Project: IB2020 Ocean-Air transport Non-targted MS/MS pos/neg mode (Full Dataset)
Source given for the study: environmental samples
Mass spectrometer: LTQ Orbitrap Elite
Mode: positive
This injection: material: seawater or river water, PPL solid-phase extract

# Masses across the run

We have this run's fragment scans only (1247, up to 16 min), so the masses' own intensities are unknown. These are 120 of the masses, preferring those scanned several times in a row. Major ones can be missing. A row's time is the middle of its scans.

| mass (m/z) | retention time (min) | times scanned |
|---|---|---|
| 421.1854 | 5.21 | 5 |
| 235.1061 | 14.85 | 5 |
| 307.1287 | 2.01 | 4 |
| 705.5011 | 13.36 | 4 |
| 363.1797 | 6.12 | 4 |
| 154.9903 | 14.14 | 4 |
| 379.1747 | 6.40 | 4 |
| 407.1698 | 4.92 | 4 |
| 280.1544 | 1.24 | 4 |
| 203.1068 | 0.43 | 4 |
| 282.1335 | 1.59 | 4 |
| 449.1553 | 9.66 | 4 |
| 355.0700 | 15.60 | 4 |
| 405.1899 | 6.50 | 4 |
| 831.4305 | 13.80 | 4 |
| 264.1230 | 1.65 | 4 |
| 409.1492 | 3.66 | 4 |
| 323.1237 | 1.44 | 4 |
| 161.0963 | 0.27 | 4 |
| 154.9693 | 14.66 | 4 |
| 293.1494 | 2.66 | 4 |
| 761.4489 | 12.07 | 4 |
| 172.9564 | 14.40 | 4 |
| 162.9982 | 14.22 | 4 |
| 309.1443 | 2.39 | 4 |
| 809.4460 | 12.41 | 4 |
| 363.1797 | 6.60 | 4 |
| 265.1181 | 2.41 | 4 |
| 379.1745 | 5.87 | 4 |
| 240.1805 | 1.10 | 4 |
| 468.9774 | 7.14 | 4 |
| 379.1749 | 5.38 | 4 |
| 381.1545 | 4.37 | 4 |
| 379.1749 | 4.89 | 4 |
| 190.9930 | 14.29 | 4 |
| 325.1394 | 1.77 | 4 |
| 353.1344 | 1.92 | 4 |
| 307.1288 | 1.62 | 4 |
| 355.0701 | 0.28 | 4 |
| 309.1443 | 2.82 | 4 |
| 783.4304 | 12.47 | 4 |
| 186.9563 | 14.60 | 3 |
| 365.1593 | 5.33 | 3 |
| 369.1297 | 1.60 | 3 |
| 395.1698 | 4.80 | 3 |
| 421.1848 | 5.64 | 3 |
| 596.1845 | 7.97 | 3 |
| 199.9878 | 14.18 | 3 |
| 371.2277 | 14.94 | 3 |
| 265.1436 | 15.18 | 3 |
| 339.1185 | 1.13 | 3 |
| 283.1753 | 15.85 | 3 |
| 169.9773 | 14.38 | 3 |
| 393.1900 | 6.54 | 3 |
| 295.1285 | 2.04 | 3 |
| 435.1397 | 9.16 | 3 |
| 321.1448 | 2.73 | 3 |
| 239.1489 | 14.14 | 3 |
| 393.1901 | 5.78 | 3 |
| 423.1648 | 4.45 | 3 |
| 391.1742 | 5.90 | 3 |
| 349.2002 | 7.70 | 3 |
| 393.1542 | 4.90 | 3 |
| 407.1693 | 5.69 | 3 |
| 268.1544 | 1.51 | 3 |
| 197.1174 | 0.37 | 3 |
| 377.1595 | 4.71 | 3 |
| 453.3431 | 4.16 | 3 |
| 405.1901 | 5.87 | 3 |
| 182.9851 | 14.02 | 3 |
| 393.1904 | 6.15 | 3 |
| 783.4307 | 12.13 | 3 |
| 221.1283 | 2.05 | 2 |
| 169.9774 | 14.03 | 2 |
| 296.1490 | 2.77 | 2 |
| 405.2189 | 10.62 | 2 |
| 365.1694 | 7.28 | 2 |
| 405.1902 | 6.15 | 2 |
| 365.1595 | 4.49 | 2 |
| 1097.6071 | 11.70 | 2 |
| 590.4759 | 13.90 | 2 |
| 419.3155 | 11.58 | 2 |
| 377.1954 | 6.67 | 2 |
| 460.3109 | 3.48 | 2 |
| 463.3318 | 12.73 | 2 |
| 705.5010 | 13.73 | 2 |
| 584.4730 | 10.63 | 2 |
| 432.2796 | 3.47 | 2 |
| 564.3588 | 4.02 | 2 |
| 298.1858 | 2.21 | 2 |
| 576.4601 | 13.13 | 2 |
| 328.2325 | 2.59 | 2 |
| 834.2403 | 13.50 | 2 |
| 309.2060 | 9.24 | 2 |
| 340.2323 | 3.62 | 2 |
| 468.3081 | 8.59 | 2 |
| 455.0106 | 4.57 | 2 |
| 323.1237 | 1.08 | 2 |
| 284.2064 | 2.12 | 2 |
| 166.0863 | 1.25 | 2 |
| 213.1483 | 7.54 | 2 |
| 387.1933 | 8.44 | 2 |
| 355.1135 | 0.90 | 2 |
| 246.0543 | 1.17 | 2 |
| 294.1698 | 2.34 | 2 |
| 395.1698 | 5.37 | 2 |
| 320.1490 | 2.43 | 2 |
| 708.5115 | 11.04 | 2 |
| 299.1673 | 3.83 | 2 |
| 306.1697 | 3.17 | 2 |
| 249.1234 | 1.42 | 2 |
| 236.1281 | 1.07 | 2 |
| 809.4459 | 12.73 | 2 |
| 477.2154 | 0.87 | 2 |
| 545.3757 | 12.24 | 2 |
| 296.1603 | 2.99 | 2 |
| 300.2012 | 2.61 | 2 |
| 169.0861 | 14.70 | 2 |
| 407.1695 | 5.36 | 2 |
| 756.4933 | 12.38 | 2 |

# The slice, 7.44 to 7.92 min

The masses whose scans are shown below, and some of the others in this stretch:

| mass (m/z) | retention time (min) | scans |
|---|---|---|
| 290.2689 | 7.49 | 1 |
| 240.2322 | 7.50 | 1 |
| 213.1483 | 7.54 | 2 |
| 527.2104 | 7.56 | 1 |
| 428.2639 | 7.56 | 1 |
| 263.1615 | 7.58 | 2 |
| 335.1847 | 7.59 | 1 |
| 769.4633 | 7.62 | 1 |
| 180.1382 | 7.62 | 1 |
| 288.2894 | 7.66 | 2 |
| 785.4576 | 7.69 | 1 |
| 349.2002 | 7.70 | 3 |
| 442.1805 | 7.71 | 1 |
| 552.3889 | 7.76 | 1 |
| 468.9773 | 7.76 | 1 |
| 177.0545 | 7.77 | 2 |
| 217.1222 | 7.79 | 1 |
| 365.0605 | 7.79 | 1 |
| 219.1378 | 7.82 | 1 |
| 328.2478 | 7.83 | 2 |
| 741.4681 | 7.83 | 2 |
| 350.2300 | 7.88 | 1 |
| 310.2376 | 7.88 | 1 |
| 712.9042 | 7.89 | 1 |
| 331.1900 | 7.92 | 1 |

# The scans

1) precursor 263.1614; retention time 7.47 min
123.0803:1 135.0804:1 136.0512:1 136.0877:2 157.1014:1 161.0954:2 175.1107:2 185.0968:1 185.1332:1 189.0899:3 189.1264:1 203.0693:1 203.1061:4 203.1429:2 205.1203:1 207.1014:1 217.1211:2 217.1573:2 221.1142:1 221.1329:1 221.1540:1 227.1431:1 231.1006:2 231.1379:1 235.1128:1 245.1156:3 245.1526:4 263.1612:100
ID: Neutral losses: C3H6 to 221.1142. Small ions: 123.0803 C8H11O+. Formula: undetermined. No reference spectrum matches.

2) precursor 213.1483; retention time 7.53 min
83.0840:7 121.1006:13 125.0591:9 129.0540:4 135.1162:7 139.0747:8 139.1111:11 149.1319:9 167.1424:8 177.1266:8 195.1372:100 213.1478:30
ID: Ion C12H21O3+, likely [M+H]+ of C12H20O3; structure open. Estimated probability 0.84.
Fragment ions:
m/z 121.1006 C9H13+ (C3H8O3 lost)
m/z 125.0591 C7H9O2+ (C5H12O lost)
m/z 129.0540 C6H9O3+ (C6H12 lost)
m/z 135.1162 C10H15+ (C2H6O3 lost)
m/z 139.0747 C8H11O2+ (C4H10O lost)
m/z 139.1111 C9H15O+ (C3H6O2 lost)
m/z 149.1319 C11H17+ (CH2O2 + H2O lost)
m/z 167.1424 C11H19O+ (CH2O2 lost)
m/z 177.1266 C12H17O+ (2 H2O lost)
m/z 195.1372 C12H19O2+ (H2O lost)
m/z 213.1478 C12H21O3+ (precursor)
Chance of each structure for C12H20O3 [M+H]+:
4-hydroxy-3,5-dimethyl-6-[(E,2S)-pent-3-en-2-yl]oxan-2-one, CC=CC(C)C1OC(=O)C(C)C(O)C1C: 0.07
5-hexyl-4-hydroxy-3,5-dimethylfuran-2-one, CCCCCCC1(C)OC(=O)C(C)=C1O: 0.06
Alkyldihydropyrone D, CC1=C(O)CC(CCCC(C)C)OC1=O: 0.04
Alkyldihydropyrone C, CCC(C)CCC1CC(O)=C(C)C(=O)O1: 0.03
not listed: 0.80

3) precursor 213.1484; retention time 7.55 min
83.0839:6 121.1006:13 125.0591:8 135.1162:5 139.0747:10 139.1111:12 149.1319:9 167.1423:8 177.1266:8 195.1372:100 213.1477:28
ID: Ion C12H21O3+, likely [M+H]+ of C12H20O3; structure open. This scan alone may not settle the call. Estimated probability 0.78.
Fragment ions:
m/z 121.1006 C9H13+ (C3H8O3 lost)
m/z 125.0591 C7H9O2+ (C5H12O lost)
m/z 135.1162 C10H15+ (C2H6O3 lost)
m/z 139.0747 C8H11O2+ (C4H10O lost)
m/z 139.1111 C9H15O+ (C3H6O2 lost)
m/z 149.1319 C11H17+ (CH2O2 + H2O lost)
m/z 167.1423 C11H19O+ (CH2O2 lost)
m/z 177.1266 C12H17O+ (2 H2O lost)
m/z 195.1372 C12H19O2+ (H2O lost)
m/z 213.1477 C12H21O3+ (precursor)
Chance of each structure for C12H20O3 [M+H]+:
4-hydroxy-3,5-dimethyl-6-[(E,2S)-pent-3-en-2-yl]oxan-2-one, CC=CC(C)C1OC(=O)C(C)C(O)C1C: 0.06
5-hexyl-4-hydroxy-3,5-dimethylfuran-2-one, CCCCCCC1(C)OC(=O)C(C)=C1O: 0.06
Alkyldihydropyrone D, CC1=C(O)CC(CCCC(C)C)OC1=O: 0.04
Alkyldihydropyrone C, CCC(C)CCC1CC(O)=C(C)C(=O)O1: 0.03
not listed: 0.81

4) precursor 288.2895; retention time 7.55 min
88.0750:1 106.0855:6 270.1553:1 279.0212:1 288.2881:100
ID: Composition C17H38NO2+; not identified further. Estimated probability 1.00.
Fragment ions:
m/z 88.0750 C4H10NO+
m/z 106.0855 C4H12NO2+
m/z 288.2881 C17H38NO2+ (precursor)

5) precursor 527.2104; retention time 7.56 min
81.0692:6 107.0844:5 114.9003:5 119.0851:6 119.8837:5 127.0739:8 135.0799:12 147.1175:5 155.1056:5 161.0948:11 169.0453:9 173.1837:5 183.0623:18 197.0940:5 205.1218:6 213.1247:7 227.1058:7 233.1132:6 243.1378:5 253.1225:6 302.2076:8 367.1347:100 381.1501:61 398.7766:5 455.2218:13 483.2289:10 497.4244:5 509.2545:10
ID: Neutral losses: C6H10O4 to 381.1501. Small ions: 155.1056 C9H15O2+, 135.0799 C9H11O+, 119.0851 C9H11+, 81.0692 C6H9+. Formula: undetermined. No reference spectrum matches.

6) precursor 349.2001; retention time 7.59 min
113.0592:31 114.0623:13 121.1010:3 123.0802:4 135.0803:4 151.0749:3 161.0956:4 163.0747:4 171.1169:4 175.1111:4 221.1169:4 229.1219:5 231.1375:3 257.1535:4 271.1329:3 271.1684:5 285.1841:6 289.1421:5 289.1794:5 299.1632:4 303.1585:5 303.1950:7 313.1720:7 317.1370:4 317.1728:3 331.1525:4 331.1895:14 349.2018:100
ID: Neutral losses: CH4O to 317.1728, CH2O2 + H2O to 285.1841. Small ions: 151.0749 C9H11O2+, 135.0803 C9H11O+, 123.0802 C8H11O+, 121.1010 C9H13+, 113.0592 C6H9O2+. Formula: undetermined. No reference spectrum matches.

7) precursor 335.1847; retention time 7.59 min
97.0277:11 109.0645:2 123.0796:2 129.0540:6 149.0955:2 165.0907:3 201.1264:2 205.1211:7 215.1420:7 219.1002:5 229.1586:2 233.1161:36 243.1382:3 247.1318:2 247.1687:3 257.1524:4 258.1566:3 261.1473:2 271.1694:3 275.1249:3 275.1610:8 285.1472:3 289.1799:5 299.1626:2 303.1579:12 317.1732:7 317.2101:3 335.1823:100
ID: Composition C19H27O5+; not identified further. Estimated probability 1.00.
Fragment ions:
m/z 97.0277 C5H5O2+
m/z 109.0645 C7H9O+
m/z 123.0796 C8H11O+
m/z 129.0540 C6H9O3+
m/z 149.0955 C10H13O+
m/z 165.0907 C10H13O2+
m/z 201.1264 C14H17O+
m/z 205.1211 C13H17O2+
m/z 215.1420 C15H19O+
m/z 219.1002 C13H15O3+
m/z 229.1586 C16H21O+
m/z 233.1161 C14H17O3+
m/z 247.1318 C15H19O3+ (C4H8O2 lost)
m/z 247.1687 C16H23O2+ (C3H4O3 lost)
m/z 257.1524 C17H21O2+ (C2H6O3 lost)
m/z 261.1473 C16H21O3+ (C3H6O2 lost)
m/z 285.1472 C18H21O3+
m/z 299.1626 C19H23O3+ (2 H2O lost)
m/z 303.1579 C18H23O4+ (CH4O lost)
m/z 317.1732 C19H25O4+ (H2O lost)
m/z 335.1823 C19H27O5+ (precursor)

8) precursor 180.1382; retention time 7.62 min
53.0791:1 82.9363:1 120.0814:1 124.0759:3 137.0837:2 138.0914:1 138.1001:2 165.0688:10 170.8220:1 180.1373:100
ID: Tentative composition C11H18NO+. The call may need more than this one scan.

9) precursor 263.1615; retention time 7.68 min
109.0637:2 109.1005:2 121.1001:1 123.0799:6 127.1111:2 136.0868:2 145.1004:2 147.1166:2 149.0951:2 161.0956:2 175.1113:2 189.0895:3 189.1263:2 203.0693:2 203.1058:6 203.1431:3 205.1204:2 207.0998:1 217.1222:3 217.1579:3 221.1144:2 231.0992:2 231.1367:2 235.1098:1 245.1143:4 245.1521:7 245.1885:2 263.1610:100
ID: Neutral losses: C3H6 to 221.1144. Small ions: 149.0951 C10H13O+, 145.1004 C11H13+, 127.1111 C8H15O+, 123.0799 C8H11O+, 121.1001 C9H13+, 109.1005 C8H13+. Formula: undetermined. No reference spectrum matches.

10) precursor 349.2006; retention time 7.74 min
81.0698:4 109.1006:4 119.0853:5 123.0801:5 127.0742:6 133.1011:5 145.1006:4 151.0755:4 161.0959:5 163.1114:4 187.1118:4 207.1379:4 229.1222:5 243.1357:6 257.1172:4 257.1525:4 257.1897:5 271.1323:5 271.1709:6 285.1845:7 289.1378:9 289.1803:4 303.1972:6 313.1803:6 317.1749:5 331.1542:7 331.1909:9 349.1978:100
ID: Composition C20H29O5+; not identified further. Estimated probability 0.98.
Fragment ions:
m/z 81.0698 C6H9+
m/z 109.1006 C8H13+
m/z 119.0853 C9H11+
m/z 123.0801 C8H11O+
m/z 127.0742 C7H11O2+
m/z 133.1011 C10H13+
m/z 145.1006 C11H13+
m/z 151.0755 C9H11O2+
m/z 161.0959 C11H13O+
m/z 163.1114 C11H15O+
m/z 187.1118 C13H15O+
m/z 207.1379 C13H19O2+
m/z 229.1222 C15H17O2+
m/z 257.1525 C17H21O2+ (C3H8O3 lost)
m/z 257.1897 C18H25O+ (C2H4O4 lost)
m/z 271.1323 C17H19O3+
m/z 285.1845 C19H25O2+ (CH2O2 + H2O lost)
m/z 349.1978 C20H29O5+ (precursor)

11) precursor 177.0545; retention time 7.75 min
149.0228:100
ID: Composition C10H9O3+; not identified further. Estimated probability 0.98.
Fragment ions:
m/z 149.0228 C8H5O3+ (C2H4 lost)
Chance of each structure:
Monoethyl phthalate, CCOC(=O)c1ccccc1C(=O)O as [M+H-H2O]+: 0.29
3,4-dihydro-2-benzoxepine-1,5-dione, O=C1CCOC(=O)c2ccccc21 as [M+H]+: 0.07
not listed: 0.64

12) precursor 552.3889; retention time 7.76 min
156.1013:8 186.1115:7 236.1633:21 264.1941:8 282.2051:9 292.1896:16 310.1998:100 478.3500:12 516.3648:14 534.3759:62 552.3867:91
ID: Tentative composition C31H54NO7+. Estimated probability 0.84.
Fragment ions:
m/z 156.1013 C8H14NO2+
m/z 186.1115 C9H16NO3+
m/z 236.1633 C14H22NO2+
m/z 264.1941 C16H26NO2+
m/z 282.2051 C16H28NO3+
m/z 292.1896 C17H26NO3+
m/z 310.1998 C17H28NO4+
m/z 478.3500 C28H48NO5+ (C3H6O2 lost)
m/z 516.3648 C31H50NO5+ (2 H2O lost)
m/z 534.3759 C31H52NO6+ (H2O lost)
m/z 552.3867 C31H54NO7+ (precursor)

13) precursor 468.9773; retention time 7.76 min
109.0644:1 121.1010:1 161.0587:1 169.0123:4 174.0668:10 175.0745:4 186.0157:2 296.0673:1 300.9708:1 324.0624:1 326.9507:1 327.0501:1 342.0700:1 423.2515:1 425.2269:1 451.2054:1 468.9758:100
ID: Small ions: 121.1010 C9H13+, 109.0644 C7H9O+. Formula: undetermined. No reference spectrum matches.

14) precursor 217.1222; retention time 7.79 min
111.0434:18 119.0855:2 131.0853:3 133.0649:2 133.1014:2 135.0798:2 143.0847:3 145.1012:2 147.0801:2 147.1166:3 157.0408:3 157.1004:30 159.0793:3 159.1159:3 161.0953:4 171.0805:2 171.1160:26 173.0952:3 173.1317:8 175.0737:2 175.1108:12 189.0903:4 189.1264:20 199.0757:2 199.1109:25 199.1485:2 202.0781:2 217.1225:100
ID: Composition C14H17O2+; not identified further. Estimated probability 1.00.
Fragment ions:
m/z 111.0434 C6H7O2+
m/z 119.0855 C9H11+ (C5H6O2 lost)
m/z 131.0853 C10H11+ (C4H6O2 lost)
m/z 133.0649 C9H9O+ (C5H8O lost)
m/z 133.1014 C10H13+ (C4H4O2 lost)
m/z 135.0798 C9H11O+ (C5H6O lost)
m/z 143.0847 C11H11+ (C3H6O2 lost)
m/z 145.1012 C11H13+ (C3H4O2 lost)
m/z 147.0801 C10H11O+ (C4H6O lost)
m/z 147.1166 C11H15+ (C3H2O2 lost)
m/z 157.1004 C12H13+ (C2H4O2 lost)
m/z 159.0793 C11H11O+ (C3H6O lost)
m/z 159.1159 C12H15+ (C2H2O2 lost)
m/z 161.0953 C11H13O+ (C3H4O lost)
m/z 171.0805 C12H11O+ (C2H6O lost)
m/z 171.1160 C13H15+ (CH2O2 lost)
m/z 173.0952 C12H13O+ (C2H4O lost)
m/z 173.1317 C13H17+ (CO2 lost)
m/z 175.0737 C11H11O2+ (C3H6 lost)
m/z 175.1108 C12H15O+ (C2H2O lost)
m/z 189.0903 C12H13O2+ (C2H4 lost)
m/z 189.1264 C13H17O+ (CO lost)
m/z 199.1109 C14H15O+ (H2O lost)
m/z 217.1225 C14H17O2+ (precursor)

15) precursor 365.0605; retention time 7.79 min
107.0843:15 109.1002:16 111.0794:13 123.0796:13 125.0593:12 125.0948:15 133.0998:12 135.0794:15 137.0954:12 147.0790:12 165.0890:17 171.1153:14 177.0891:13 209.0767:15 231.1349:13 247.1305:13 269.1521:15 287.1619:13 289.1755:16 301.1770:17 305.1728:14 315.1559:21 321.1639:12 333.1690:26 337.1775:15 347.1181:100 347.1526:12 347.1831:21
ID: Small ions: 137.0954 C9H13O+, 135.0794 C9H11O+, 125.0593 C7H9O2+, 123.0796 C8H11O+, 109.1002 C8H13+. Formula: undetermined. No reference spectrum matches.

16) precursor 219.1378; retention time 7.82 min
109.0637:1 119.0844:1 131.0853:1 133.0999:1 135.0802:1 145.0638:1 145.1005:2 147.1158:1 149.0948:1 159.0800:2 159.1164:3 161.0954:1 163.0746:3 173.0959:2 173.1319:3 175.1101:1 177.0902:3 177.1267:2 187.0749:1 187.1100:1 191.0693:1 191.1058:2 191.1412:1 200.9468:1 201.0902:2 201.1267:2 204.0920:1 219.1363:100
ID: Composition C14H19O2+; not identified further. Estimated probability 1.00.
Fragment ions:
m/z 109.0637 C7H9O+
m/z 119.0844 C9H11+
m/z 131.0853 C10H11+ (C4H8O2 lost)
m/z 133.0999 C10H13+ (C4H6O2 lost)
m/z 135.0802 C9H11O+ (C5H8O lost)
m/z 145.0638 C10H9O+ (C4H10O lost)
m/z 145.1005 C11H13+ (C3H6O2 lost)
m/z 147.1158 C11H15+ (C3H4O2 lost)
m/z 149.0948 C10H13O+ (C4H6O lost)
m/z 159.0800 C11H11O+ (C3H8O lost)
m/z 159.1164 C12H15+ (C2H4O2 lost)
m/z 161.0954 C11H13O+ (C3H6O lost)
m/z 163.0746 C10H11O2+ (C4H8 lost)
m/z 173.0959 C12H13O+ (C2H6O lost)
m/z 173.1319 C13H17+ (CH2O2 lost)
m/z 175.1101 C12H15O+ (C2H4O lost)
m/z 177.0902 C11H13O2+ (C3H6 lost)
m/z 177.1267 C12H17O+ (C2H2O lost)
m/z 187.1100 C13H15O+ (CH4O lost)
m/z 191.1058 C12H15O2+ (C2H4 lost)
m/z 201.1267 C14H17O+ (H2O lost)
m/z 219.1363 C14H19O2+ (precursor)

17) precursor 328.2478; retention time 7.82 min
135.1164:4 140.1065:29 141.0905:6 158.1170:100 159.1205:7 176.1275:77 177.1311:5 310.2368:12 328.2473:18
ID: [M+H]+ of C18H33NO4; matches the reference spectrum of CC(C)CC1NC(=O)CCCCCCCC(C)OC(=O)CC1O.
Fragment ions:
m/z 135.1164 C10H15+
m/z 140.1065 C8H14NO+
m/z 158.1170 C8H16NO2+
m/z 176.1275 C8H18NO3+
m/z 310.2368 C18H32NO3+ (H2O lost)
m/z 328.2473 C18H34NO4+ (precursor)

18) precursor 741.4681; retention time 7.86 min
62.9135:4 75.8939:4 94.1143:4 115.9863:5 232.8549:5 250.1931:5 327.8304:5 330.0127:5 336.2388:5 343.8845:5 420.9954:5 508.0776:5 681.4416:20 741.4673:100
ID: Tentative composition C45H66NaO7+. This scan alone may not settle the call.

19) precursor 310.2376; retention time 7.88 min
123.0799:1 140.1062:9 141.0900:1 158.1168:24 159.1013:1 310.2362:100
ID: Appears at about the same time as scan 17, and the two masses fit one molecule, C18H33NO4, as [M+H]+ there and [M+H-H2O]+ here. That would make the ion C18H32NO3+.
Fragment ions:
m/z 123.0799 C8H11O+
m/z 140.1062 C8H14NO+
m/z 141.0900 C8H13O2+
m/z 158.1168 C8H16NO2+
m/z 159.1013 C8H15O3+
m/z 310.2362 C18H32NO3+ (precursor)

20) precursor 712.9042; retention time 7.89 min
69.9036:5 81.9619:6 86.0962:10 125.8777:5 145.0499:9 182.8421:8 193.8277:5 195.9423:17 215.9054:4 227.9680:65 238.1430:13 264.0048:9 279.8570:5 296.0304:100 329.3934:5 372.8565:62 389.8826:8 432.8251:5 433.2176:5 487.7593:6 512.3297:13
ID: Small ions: 145.0499 C7H5N4+, 86.0962 C5H12N+. Formula: undetermined. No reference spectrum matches.

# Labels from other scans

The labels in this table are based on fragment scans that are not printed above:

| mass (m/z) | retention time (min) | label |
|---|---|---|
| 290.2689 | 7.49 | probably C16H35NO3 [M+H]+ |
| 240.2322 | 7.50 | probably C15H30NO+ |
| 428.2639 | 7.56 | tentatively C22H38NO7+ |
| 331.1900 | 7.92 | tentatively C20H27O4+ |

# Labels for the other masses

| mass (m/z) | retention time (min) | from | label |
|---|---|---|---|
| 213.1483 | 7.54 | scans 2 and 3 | probably C12H20O3 [M+H]+ |
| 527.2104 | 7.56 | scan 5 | unlabelled |
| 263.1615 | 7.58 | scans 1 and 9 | unlabelled |
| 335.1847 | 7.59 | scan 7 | C19H27O5+ |
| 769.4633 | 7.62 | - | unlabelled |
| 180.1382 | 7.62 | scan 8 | tentatively C11H18NO+ |
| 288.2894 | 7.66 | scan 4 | C17H38NO2+ |
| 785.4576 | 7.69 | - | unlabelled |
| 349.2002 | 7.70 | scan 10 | C20H29O5+ |
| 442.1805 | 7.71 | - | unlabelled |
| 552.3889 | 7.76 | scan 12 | tentatively C31H54NO7+ |
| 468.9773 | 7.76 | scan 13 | unlabelled |
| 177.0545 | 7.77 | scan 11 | C10H9O3+ |
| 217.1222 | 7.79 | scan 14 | C14H17O2+ |
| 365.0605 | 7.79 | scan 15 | unlabelled |
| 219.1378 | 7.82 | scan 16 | C14H19O2+ |
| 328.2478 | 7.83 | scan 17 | putatively CC(C)CC1NC(=O)CCCCCCCC(C)OC(=O)CC1O, C18H33NO4 [M+H]+ |
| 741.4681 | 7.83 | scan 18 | tentatively C45H66NaO7+ |
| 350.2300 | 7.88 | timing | probably [M+Na]+ of the molecule that gives 328.2478 (putatively CC(C)CC1NC(=O)CCCCCCCC(C)OC(=O)CC1O) |
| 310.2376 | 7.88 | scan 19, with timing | probably [M+H-H2O]+ of the molecule that gives 328.2478 (putatively CC(C)CC1NC(=O)CCCCCCCC(C)OC(=O)CC1O) |
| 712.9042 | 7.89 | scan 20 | unlabelled |

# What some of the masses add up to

- At 7.83 min, 3 masses probably come from one molecule, putatively CC(C)CC1NC(=O)CCCCCCCC(C)OC(=O)CC1O (C18H33NO4): 328.2478 [M+H]+, 350.2300 [M+Na]+ and 310.2376 [M+H-H2O]+.